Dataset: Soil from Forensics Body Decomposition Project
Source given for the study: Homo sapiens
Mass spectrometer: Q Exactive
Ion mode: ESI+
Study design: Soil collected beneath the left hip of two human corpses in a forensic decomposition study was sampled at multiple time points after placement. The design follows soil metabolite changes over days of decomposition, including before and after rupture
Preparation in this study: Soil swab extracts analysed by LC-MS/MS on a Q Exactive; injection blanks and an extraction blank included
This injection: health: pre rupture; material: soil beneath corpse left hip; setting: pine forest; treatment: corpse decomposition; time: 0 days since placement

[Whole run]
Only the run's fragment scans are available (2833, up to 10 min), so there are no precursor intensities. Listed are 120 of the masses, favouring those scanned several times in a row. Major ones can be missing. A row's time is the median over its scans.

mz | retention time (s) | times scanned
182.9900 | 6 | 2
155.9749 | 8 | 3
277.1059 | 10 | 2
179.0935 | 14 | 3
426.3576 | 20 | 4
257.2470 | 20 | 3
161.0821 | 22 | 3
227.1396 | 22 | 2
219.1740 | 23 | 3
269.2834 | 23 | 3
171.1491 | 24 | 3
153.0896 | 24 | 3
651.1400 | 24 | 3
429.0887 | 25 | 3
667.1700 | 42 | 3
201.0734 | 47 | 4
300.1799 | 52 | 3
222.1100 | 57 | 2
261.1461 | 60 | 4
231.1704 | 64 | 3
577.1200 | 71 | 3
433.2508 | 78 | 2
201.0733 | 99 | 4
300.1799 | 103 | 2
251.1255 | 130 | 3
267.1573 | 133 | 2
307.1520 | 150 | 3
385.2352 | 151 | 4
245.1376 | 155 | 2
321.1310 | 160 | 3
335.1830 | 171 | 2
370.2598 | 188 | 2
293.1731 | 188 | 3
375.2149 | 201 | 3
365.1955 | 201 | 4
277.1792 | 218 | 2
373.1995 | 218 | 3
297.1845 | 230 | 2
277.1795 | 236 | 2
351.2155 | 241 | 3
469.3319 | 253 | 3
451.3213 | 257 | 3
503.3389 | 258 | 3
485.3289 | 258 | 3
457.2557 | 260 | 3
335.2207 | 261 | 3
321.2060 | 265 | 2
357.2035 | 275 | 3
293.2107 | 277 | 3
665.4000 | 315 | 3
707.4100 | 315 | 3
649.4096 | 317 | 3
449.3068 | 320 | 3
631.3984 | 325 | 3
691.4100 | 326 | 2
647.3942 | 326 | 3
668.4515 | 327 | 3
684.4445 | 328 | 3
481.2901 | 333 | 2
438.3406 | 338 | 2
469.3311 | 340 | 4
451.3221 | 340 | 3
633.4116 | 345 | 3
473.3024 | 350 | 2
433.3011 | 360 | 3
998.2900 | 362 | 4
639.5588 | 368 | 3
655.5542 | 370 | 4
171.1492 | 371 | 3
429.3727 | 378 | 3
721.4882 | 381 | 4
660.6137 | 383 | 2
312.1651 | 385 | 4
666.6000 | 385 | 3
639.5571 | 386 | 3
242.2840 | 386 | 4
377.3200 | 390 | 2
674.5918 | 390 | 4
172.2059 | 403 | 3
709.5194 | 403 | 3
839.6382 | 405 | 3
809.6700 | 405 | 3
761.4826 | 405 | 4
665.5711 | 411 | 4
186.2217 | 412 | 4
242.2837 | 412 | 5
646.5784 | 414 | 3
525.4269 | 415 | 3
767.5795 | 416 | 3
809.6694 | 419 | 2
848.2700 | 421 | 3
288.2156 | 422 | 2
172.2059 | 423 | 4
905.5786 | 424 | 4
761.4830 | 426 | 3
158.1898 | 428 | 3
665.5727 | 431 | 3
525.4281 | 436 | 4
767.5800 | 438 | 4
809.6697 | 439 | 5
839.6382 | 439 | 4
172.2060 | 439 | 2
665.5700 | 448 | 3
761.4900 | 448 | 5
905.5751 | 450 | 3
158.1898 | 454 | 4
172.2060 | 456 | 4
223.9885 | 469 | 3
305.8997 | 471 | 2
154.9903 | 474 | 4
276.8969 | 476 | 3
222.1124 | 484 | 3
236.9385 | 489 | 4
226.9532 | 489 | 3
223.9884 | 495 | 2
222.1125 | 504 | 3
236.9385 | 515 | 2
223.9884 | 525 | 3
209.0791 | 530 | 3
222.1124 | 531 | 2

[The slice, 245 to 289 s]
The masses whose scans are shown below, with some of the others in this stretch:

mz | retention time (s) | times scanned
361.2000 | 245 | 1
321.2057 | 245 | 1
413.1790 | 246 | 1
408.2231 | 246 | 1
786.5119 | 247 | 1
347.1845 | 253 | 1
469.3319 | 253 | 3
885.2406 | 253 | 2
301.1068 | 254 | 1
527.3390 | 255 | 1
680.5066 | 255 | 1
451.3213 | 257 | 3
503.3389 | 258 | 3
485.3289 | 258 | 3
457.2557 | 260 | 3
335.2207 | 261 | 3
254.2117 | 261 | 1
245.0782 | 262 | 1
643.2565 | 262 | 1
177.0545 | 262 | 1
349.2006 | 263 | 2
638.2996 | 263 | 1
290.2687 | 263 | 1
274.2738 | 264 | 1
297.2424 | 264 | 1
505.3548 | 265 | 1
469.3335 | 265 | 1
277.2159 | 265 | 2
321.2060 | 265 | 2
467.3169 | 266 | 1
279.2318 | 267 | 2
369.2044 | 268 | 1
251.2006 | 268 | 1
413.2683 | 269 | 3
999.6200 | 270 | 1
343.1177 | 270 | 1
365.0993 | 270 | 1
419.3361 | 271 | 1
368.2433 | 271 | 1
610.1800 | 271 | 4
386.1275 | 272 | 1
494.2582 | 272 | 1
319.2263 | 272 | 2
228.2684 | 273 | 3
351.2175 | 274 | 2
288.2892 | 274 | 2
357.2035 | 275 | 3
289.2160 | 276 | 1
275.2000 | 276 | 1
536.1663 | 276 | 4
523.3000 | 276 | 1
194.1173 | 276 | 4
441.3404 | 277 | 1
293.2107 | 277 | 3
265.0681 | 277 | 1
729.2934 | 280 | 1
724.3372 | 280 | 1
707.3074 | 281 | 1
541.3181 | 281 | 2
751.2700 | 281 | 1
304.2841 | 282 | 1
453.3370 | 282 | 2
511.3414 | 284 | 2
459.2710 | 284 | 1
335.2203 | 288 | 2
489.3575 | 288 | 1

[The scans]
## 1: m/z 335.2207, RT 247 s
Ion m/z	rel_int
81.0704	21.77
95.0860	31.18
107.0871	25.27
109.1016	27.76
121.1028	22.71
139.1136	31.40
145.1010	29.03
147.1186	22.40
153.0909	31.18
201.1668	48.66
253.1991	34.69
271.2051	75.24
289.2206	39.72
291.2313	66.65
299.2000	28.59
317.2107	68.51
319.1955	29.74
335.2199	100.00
Ion formula C20H31O4+; adduct and structure open.

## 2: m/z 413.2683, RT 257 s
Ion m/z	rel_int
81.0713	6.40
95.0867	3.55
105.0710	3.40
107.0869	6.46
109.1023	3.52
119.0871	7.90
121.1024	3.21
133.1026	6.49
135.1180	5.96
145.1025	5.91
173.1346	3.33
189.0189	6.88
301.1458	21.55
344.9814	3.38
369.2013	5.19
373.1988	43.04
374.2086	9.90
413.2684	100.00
Tentative composition C24H38NaO4+. This scan alone may not settle the call.

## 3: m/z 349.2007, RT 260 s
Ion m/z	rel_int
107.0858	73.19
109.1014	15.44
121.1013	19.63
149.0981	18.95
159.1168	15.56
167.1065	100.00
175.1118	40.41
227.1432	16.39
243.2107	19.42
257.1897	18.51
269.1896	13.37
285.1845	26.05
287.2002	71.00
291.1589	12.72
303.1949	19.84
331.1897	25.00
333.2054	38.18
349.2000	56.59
Ion formula C20H29O5+; adduct and structure open.
Peak assignments:
349.2000: precursor
331.1897: C20H27O4+ loss of H2O
303.1949: C19H27O3+ loss of CH2O2
291.1589: C17H23O4+ loss of C3H6O
287.2002: C19H27O2+ loss of CH2O3
285.1845: C19H25O2+ loss of CH2O2 + H2O
269.1896: C19H25O+ loss of CH4O4
257.1897: C18H25O+ loss of C2H4O4
243.2107: C18H27+
227.1432: C16H19O+
175.1118: C12H15O+
167.1065: C10H15O2+
159.1168: C12H15+
109.1014: C8H13+
107.0858: C8H11+

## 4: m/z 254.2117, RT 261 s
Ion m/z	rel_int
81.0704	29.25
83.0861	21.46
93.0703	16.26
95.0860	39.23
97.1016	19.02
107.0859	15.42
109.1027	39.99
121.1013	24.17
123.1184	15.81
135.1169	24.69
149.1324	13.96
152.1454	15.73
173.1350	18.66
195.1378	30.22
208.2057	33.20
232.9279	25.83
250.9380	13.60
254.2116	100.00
Ion formula C15H28NO2+; adduct and structure open.

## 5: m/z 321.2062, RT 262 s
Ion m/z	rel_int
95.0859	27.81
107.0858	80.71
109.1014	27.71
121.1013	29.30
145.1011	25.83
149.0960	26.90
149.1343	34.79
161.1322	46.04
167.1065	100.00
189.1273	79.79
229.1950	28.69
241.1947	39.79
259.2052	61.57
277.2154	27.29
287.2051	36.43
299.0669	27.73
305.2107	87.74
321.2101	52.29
Ranked ion formulas (unconfirmed): C19H29O4+, score 0.79. Top candidate: [M+H]+ of C19H28O4. If C19H29O4+: assigned product ions: 277.2154 C18H29O2+, 259.2052 C18H27O+, 241.1947 C18H25+, 229.1950 C17H25+, 189.1273 C13H17O+, 167.1065 C10H15O2+, 161.1322 C12H17+, 149.0960 C10H13O+, 145.1011 C11H13+, 109.1014 C8H13+, 107.0858 C8H11+, 95.0859 C7H11+. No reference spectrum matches. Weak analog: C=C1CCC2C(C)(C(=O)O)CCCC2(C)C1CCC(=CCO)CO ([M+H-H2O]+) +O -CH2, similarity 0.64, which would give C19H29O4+.

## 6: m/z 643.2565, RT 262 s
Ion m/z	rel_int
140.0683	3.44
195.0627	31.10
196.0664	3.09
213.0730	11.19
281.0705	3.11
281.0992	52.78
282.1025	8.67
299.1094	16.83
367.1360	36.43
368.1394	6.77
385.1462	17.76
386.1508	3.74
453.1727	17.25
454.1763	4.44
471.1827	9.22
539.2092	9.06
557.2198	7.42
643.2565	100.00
Likely CC(O)CC(=O)OC(C)CC(=O)OC(C)CC(=O)OC(C)CC(=O)OC(C)CC(=O)OC(C)CC(=O)OC(C)CC(=O)O (C28H44O15, [M+Na]+). Likely class: Carboxylic acids and derivatives.
Possible structures for C28H44O15 [M+Na]+ (probability):
80% CC(O)CC(=O)OC(C)CC(=O)OC(C)CC(=O)OC(C)CC(=O)OC(C)CC(=O)OC(C)CC(=O)OC(C)CC(=O)O
20% something else
Peak assignments:
643.2565: precursor
557.2198: C24H38NaO13+ loss of C4H6O2
539.2092: C24H36NaO12+
471.1827: C20H32NaO11+
453.1727: C20H30NaO10+
385.1462: C16H26NaO9+
367.1360: C16H24NaO8+
299.1094: C12H20NaO7+
281.0992: C12H18NaO6+
213.0730: C8H14NaO5+
195.0627: C8H12NaO4+

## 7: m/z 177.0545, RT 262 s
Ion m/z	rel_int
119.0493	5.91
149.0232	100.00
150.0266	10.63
Ion formula C10H9O3+; adduct and structure open. Possibly formed in the source.
Peak assignments:
149.0232: C8H5O3+ loss of C2H4
119.0493: C8H7O+ loss of C2H2O2

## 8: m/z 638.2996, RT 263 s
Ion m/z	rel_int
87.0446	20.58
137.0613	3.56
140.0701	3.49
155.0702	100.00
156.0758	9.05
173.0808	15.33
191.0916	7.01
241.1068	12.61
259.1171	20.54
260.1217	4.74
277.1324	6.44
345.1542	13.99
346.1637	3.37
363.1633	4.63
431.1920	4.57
Appears at about the same time as scan 6, and together they fit one molecule, C28H44O15, as [M+Na]+ there and [M+NH4]+ here. Likely CC(O)CC(=O)OC(C)CC(=O)OC(C)CC(=O)OC(C)CC(=O)OC(C)CC(=O)OC(C)CC(=O)OC(C)CC(=O)O (C28H44O15, [M+NH4]+).
Possible structures for C28H44O15 [M+NH4]+ (probability):
74% CC(O)CC(=O)OC(C)CC(=O)OC(C)CC(=O)OC(C)CC(=O)OC(C)CC(=O)OC(C)CC(=O)OC(C)CC(=O)O
26% something else
Peak assignments:
431.1920: C20H31O10+
363.1633: C16H27O9+
345.1542: C16H25O8+
259.1171: C12H19O6+
241.1068: C12H17O5+
191.0916: C8H15O5+
173.0808: C8H13O4+
155.0702: C8H11O3+
87.0446: C4H7O2+

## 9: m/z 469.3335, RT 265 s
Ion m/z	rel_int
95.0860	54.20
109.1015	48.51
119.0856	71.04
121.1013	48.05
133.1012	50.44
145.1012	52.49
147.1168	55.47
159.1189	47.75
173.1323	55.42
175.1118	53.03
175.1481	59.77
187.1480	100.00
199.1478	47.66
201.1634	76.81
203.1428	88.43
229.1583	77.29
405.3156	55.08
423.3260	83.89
Level 3: related to the [M+H]+ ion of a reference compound, C=C(C)C1CCC2(C(=O)O)CCC3(C)C(CCC4C5(C)CCC(=O)C(C)(C)C5C(O)CC43C)C12, with -H2 (-2.0157 Da). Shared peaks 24, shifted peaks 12. That gives C30H44O4 ([M+H]+). Likely change: two fewer hydrogens (one more ring or double bond). The scaffold is a hypothesis.
Peak assignments:
405.3156: C29H41O+ loss of CH2O2 + H2O
229.1583: C16H21O+
203.1428: C14H19O+
201.1634: C15H21+
199.1478: C15H19+
187.1480: C14H19+
175.1481: C13H19+
173.1323: C13H17+
147.1168: C11H15+
145.1012: C11H13+
119.0856: C9H11+
109.1015: C8H13+
95.0860: C7H11+

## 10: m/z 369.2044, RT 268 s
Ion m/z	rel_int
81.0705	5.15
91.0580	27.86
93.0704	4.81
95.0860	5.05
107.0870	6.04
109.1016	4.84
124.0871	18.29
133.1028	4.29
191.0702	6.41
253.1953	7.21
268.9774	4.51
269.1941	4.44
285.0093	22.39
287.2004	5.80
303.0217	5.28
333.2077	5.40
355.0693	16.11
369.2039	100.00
C21H30NaO4+; most likely C21H30O4 as [M+Na]+. No structure assigned.

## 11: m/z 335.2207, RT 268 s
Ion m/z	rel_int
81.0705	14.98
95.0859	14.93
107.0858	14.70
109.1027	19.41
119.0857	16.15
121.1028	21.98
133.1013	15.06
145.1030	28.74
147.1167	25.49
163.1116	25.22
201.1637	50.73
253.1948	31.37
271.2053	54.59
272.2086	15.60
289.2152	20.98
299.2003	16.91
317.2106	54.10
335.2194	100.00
Level 3: C20H30O4 | [M+H]+ | C=CC1(C)CC(O)C2(CCC3C(C)(C(=O)O)CCCC3(C)C2=O)C1 or isomer.
Peak assignments:
335.2194: precursor
317.2106: C20H29O3+ loss of H2O
299.2003: C20H27O2+ loss of 2 H2O
289.2152: C19H29O2+ loss of CH2O2
271.2053: C19H27O+ loss of CH2O2 + H2O
253.1948: C19H25+
201.1637: C15H21+
163.1116: C11H15O+
147.1167: C11H15+
119.0857: C9H11+
107.0858: C8H11+

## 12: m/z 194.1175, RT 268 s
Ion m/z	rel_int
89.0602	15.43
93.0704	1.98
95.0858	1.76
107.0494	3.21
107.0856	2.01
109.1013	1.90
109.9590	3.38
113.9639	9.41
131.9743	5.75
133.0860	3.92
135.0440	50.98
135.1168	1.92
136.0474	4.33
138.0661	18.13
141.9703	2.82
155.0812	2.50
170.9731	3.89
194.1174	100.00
Ion formula C11H16NO2+; adduct and structure open.
Peak assignments:
194.1174: precursor
135.0440: C8H7O2+ loss of C3H9N
107.0494: C7H7O+ loss of C4H9NO

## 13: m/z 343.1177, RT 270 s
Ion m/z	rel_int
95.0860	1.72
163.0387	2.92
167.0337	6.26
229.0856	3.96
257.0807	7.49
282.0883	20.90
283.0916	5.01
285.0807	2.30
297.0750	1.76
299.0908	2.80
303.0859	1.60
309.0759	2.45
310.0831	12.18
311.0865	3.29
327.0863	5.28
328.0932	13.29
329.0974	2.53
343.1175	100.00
[M+H]+ of C19H18O6; a weak lead is Tetramethylkaempferol, COc1ccc(-c2oc3cc(OC)cc(OC)c3c(=O)c2OC)cc1 or something close to it.
Peak assignments:
343.1175: precursor
328.0932: C18H16O6+•
327.0863: C18H15O6+ loss of CH4
310.0831: C18H14O5+•
309.0759: C18H13O5+
303.0859: C16H15O6+ loss of C3H4
299.0908: C17H15O5+ loss of C2H4O
297.0750: C17H13O5+ loss of C2H6O
282.0883: C17H14O4+•
257.0807: C15H13O4+ loss of C4H6O2
229.0856: C14H13O3+
167.0337: C8H7O4+
163.0387: C9H7O3+
95.0860: C7H11+

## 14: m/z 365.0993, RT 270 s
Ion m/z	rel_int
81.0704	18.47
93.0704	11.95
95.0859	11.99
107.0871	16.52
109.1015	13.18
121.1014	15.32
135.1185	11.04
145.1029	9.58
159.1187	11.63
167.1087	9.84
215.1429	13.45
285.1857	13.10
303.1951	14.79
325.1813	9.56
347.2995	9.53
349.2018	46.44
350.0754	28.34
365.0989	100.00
Comes out with scan 13, and the two masses fit one molecule, C19H18O6, as [M+H]+ there and [M+Na]+ here. That would make the ion C19H18NaO6+.

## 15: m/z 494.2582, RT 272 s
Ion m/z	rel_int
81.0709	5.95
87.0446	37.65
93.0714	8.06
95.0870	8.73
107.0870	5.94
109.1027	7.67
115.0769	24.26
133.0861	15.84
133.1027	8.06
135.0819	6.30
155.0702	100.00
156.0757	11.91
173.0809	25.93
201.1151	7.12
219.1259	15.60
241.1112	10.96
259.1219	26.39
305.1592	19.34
Fragments with one fitting formula: 87.0446 C4H7O2+. No confident formula. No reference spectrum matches.

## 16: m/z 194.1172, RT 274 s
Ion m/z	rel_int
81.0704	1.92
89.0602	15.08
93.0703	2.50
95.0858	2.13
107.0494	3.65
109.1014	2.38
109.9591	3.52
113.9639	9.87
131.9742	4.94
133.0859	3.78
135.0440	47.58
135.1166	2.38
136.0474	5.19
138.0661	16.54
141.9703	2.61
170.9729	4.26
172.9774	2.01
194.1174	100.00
Ion formula C11H16NO2+; adduct and structure open.
Peak assignments:
194.1174: precursor
135.1166: C10H15+ loss of CHNO2
135.0440: C8H7O2+ loss of C3H9N
109.1014: C8H13+ loss of C3H3NO2
107.0494: C7H7O+ loss of C4H9NO
95.0858: C7H11+ loss of C4H5NO2
93.0703: C7H9+
81.0704: C6H9+

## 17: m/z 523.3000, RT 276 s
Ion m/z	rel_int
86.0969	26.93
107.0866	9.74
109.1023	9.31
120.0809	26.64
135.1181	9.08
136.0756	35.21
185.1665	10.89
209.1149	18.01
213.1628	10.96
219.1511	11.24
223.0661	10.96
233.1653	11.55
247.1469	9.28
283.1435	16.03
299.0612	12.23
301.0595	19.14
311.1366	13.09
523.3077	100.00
Fragments with one fitting formula: 120.0809 C8H10N+, 86.0969 C5H12N+. No confident formula. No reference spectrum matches.

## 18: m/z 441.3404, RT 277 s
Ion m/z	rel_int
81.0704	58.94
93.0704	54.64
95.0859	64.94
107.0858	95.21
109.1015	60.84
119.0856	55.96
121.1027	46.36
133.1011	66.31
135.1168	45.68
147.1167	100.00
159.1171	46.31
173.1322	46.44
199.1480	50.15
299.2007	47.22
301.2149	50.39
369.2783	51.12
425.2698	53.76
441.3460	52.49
Fragments with one fitting formula: 173.1322 C13H17+, 159.1171 C12H15+, 147.1167 C11H15+, 135.1168 C10H15+, 119.0856 C9H11+, 109.1015 C8H13+, 107.0858 C8H11+, 95.0859 C7H11+, 93.0704 C7H9+, 81.0704 C6H9+. No confident formula. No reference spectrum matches.

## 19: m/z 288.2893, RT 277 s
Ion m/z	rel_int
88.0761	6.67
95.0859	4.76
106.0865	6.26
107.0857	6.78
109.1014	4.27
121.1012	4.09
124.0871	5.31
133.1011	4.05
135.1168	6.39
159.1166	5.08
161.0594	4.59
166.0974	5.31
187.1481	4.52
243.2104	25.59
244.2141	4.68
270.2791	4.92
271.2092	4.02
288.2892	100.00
Tentative composition C17H38NO2+.

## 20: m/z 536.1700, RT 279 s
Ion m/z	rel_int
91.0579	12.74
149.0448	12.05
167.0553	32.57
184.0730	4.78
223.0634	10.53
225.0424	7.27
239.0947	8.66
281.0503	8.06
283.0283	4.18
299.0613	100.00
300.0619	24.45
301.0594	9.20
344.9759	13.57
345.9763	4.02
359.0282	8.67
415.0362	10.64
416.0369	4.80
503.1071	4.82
Reads as siloxane background ion.

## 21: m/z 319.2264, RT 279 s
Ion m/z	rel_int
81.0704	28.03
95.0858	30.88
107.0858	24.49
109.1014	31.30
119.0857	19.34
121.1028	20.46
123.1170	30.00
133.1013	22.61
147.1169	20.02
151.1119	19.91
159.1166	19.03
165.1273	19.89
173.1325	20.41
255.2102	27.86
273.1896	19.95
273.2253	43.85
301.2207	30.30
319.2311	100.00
Mass differences fit CH2O2 + H2O to 255.2102. Fragments with one fitting formula: 173.1325 C13H17+, 159.1166 C12H15+, 151.1119 C10H15O+, 147.1169 C11H15+, 123.1170 C9H15+, 119.0857 C9H11+, 109.1014 C8H13+, 107.0858 C8H11+, 95.0858 C7H11+, 81.0704 C6H9+. No confident formula. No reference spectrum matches.

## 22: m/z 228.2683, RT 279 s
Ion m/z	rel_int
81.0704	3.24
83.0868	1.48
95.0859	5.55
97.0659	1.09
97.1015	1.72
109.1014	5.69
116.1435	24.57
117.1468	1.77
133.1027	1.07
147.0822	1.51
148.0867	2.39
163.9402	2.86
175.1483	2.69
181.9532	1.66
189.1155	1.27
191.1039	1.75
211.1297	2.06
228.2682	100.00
Ion formula C15H34N+; adduct and structure open. This scan alone may not settle the call.
Peak assignments:
228.2682: precursor
116.1435: C7H18N+
97.1015: C7H13+

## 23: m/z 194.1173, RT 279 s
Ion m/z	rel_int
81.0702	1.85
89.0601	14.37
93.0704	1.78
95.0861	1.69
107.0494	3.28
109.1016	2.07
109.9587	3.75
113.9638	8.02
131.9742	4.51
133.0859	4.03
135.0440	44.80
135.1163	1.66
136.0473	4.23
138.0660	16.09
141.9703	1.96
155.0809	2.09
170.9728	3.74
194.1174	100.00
Ion formula C11H16NO2+; adduct and structure open.
Peak assignments:
194.1174: precursor
135.0440: C8H7O2+ loss of C3H9N
109.1016: C8H13+ loss of C3H3NO2
107.0494: C7H7O+ loss of C4H9NO
81.0702: C6H9+

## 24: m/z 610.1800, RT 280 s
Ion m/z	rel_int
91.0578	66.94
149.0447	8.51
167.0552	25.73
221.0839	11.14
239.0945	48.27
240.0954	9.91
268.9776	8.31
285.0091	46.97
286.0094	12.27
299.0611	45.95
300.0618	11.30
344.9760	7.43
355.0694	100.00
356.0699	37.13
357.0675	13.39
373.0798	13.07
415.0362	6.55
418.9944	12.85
Reads as siloxane background ion.

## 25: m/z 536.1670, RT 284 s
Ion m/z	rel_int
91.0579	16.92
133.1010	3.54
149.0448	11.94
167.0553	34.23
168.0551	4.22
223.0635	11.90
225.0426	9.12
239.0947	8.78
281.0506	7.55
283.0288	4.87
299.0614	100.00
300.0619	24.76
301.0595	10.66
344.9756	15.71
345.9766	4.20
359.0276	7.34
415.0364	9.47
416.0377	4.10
Reads as siloxane background ion.

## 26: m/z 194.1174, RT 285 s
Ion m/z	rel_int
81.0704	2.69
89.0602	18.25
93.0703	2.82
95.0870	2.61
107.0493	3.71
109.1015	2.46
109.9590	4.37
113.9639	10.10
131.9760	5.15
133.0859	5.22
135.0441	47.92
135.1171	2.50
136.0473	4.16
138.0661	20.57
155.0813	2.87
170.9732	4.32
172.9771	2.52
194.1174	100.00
Ion formula C11H16NO2+; adduct and structure open.
Peak assignments:
194.1174: precursor
135.1171: C10H15+ loss of CHNO2
135.0441: C8H7O2+ loss of C3H9N
109.1015: C8H13+ loss of C3H3NO2
107.0493: C7H7O+ loss of C4H9NO
93.0703: C7H9+
81.0704: C6H9+

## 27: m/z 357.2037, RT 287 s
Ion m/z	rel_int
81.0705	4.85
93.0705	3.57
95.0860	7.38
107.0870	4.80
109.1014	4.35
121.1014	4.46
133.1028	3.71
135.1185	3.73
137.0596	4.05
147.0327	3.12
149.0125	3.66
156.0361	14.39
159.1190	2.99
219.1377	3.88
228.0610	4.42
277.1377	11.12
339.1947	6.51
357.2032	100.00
C20H30NaO4+; most likely C20H30O4 as [M+Na]+. No structure assigned.

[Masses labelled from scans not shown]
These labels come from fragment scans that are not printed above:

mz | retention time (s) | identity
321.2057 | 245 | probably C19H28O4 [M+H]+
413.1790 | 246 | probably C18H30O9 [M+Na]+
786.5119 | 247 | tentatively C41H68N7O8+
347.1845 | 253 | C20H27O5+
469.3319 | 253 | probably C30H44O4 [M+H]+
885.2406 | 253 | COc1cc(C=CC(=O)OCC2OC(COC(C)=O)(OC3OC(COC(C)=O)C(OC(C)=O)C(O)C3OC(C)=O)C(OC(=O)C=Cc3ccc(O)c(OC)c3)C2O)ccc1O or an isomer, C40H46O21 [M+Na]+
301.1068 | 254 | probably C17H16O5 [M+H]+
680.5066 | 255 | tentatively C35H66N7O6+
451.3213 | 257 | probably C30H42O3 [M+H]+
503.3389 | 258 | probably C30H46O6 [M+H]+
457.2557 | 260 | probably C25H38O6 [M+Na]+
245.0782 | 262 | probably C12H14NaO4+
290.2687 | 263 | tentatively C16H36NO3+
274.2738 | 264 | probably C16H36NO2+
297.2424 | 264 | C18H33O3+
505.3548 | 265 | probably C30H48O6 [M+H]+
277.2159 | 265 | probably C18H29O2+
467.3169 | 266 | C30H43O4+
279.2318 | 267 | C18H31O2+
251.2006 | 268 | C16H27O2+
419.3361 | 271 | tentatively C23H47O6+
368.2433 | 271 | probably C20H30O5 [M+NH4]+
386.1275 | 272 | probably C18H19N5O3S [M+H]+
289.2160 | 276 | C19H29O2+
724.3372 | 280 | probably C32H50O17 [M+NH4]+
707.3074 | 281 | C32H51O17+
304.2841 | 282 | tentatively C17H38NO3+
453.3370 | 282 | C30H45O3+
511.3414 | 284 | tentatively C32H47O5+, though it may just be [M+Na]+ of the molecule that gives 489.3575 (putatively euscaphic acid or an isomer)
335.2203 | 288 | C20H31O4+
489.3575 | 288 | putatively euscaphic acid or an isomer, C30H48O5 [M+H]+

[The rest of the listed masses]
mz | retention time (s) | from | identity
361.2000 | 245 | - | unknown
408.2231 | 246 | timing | probably [M+NH4]+ of the molecule that gives 413.1790 (C18H30O9)
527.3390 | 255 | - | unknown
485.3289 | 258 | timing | probably [M+H-H2O]+ of the molecule that gives 503.3389 (C30H46O6)
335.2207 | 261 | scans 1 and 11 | tentatively C=CC1(C)CC(O)C2(CCC3C(C)(C(=O)O)CCCC3(C)C2=O)C1 or an isomer, C20H30O4 [M+H]+
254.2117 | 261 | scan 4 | probably C15H28NO2+
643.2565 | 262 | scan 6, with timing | probably [M+Na]+ of the molecule that gives 638.2996 (C28H44O15), usually a lab contaminant
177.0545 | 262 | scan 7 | C10H9O3+
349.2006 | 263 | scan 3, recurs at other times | C20H29O5+ (perhaps background, or a peak's tail)
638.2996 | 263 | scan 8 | likely CC(O)CC(=O)OC(C)CC(=O)OC(C)CC(=O)OC(C)CC(=O)OC(C)CC(=O)OC(C)CC(=O)OC(C)CC(=O)O, C28H44O15 [M+NH4]+, usually a lab contaminant
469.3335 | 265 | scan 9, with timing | probably [M+H-2H2O]+ of the molecule that gives 505.3548 (C30H48O6)
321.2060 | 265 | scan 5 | unknown
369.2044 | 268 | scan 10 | probably C21H30O4 [M+Na]+
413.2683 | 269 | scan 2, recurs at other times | tentatively C24H38NaO4+ (perhaps background, or a peak's tail)
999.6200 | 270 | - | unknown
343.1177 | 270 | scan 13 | tentatively Tetramethylkaempferol or an isomer, C19H18O6 [M+H]+
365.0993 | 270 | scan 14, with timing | probably [M+Na]+ of the molecule that gives 343.1177 (tentatively Tetramethylkaempferol or an isomer)
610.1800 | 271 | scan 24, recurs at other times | probably a siloxane background ion (perhaps background, or a peak's tail)
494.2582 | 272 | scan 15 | unknown
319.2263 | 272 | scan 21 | unknown
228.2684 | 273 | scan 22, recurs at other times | probably C15H34N+ (perhaps background, or a peak's tail)
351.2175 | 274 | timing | probably [M+H]+ of the molecule that gives 368.2433 (C20H30O5)
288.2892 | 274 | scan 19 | tentatively C17H38NO2+
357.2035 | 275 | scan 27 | probably C20H30O4 [M+Na]+
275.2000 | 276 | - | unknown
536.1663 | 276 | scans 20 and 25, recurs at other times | probably a siloxane background ion (perhaps background, or a peak's tail)
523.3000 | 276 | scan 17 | unknown
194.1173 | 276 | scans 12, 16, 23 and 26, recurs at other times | C11H16NO2+ (perhaps background, or a peak's tail)
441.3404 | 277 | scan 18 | unknown
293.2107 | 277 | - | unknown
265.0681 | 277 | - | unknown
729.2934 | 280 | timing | probably [M+Na]+ of the molecule that gives 724.3372 (C32H50O17)
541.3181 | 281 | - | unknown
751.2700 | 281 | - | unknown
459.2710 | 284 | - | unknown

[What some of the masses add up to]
- At 246 s, 2 masses probably come from one molecule, C18H30O9: 413.1790 [M+Na]+ and 408.2231 [M+NH4]+.
- At 258 s, 2 masses probably come from one molecule, C30H46O6: 503.3389 [M+H]+ and 485.3289 [M+H-H2O]+.
- At 263 s, 2 masses probably come from one molecule, likely CC(O)CC(=O)OC(C)CC(=O)OC(C)CC(=O)OC(C)CC(=O)OC(C)CC(=O)OC(C)CC(=O)OC(C)CC(=O)O (C28H44O15), usually a lab contaminant: 638.2996 [M+NH4]+ and 643.2565 [M+Na]+.
- At 265 s, 2 masses probably come from one molecule, C30H48O6: 505.3548 [M+H]+ and 469.3335 [M+H-2H2O]+.
- At 270 s, 2 masses probably come from one molecule, tentatively Tetramethylkaempferol or an isomer (C19H18O6): 343.1177 [M+H]+ and 365.0993 [M+Na]+.
- At 271 s, 2 masses probably come from one molecule, C20H30O5: 368.2433 [M+NH4]+ and 351.2175 [M+H]+.
- At 280 s, 2 masses probably come from one molecule, C32H50O17: 724.3372 [M+NH4]+ and 729.2934 [M+Na]+.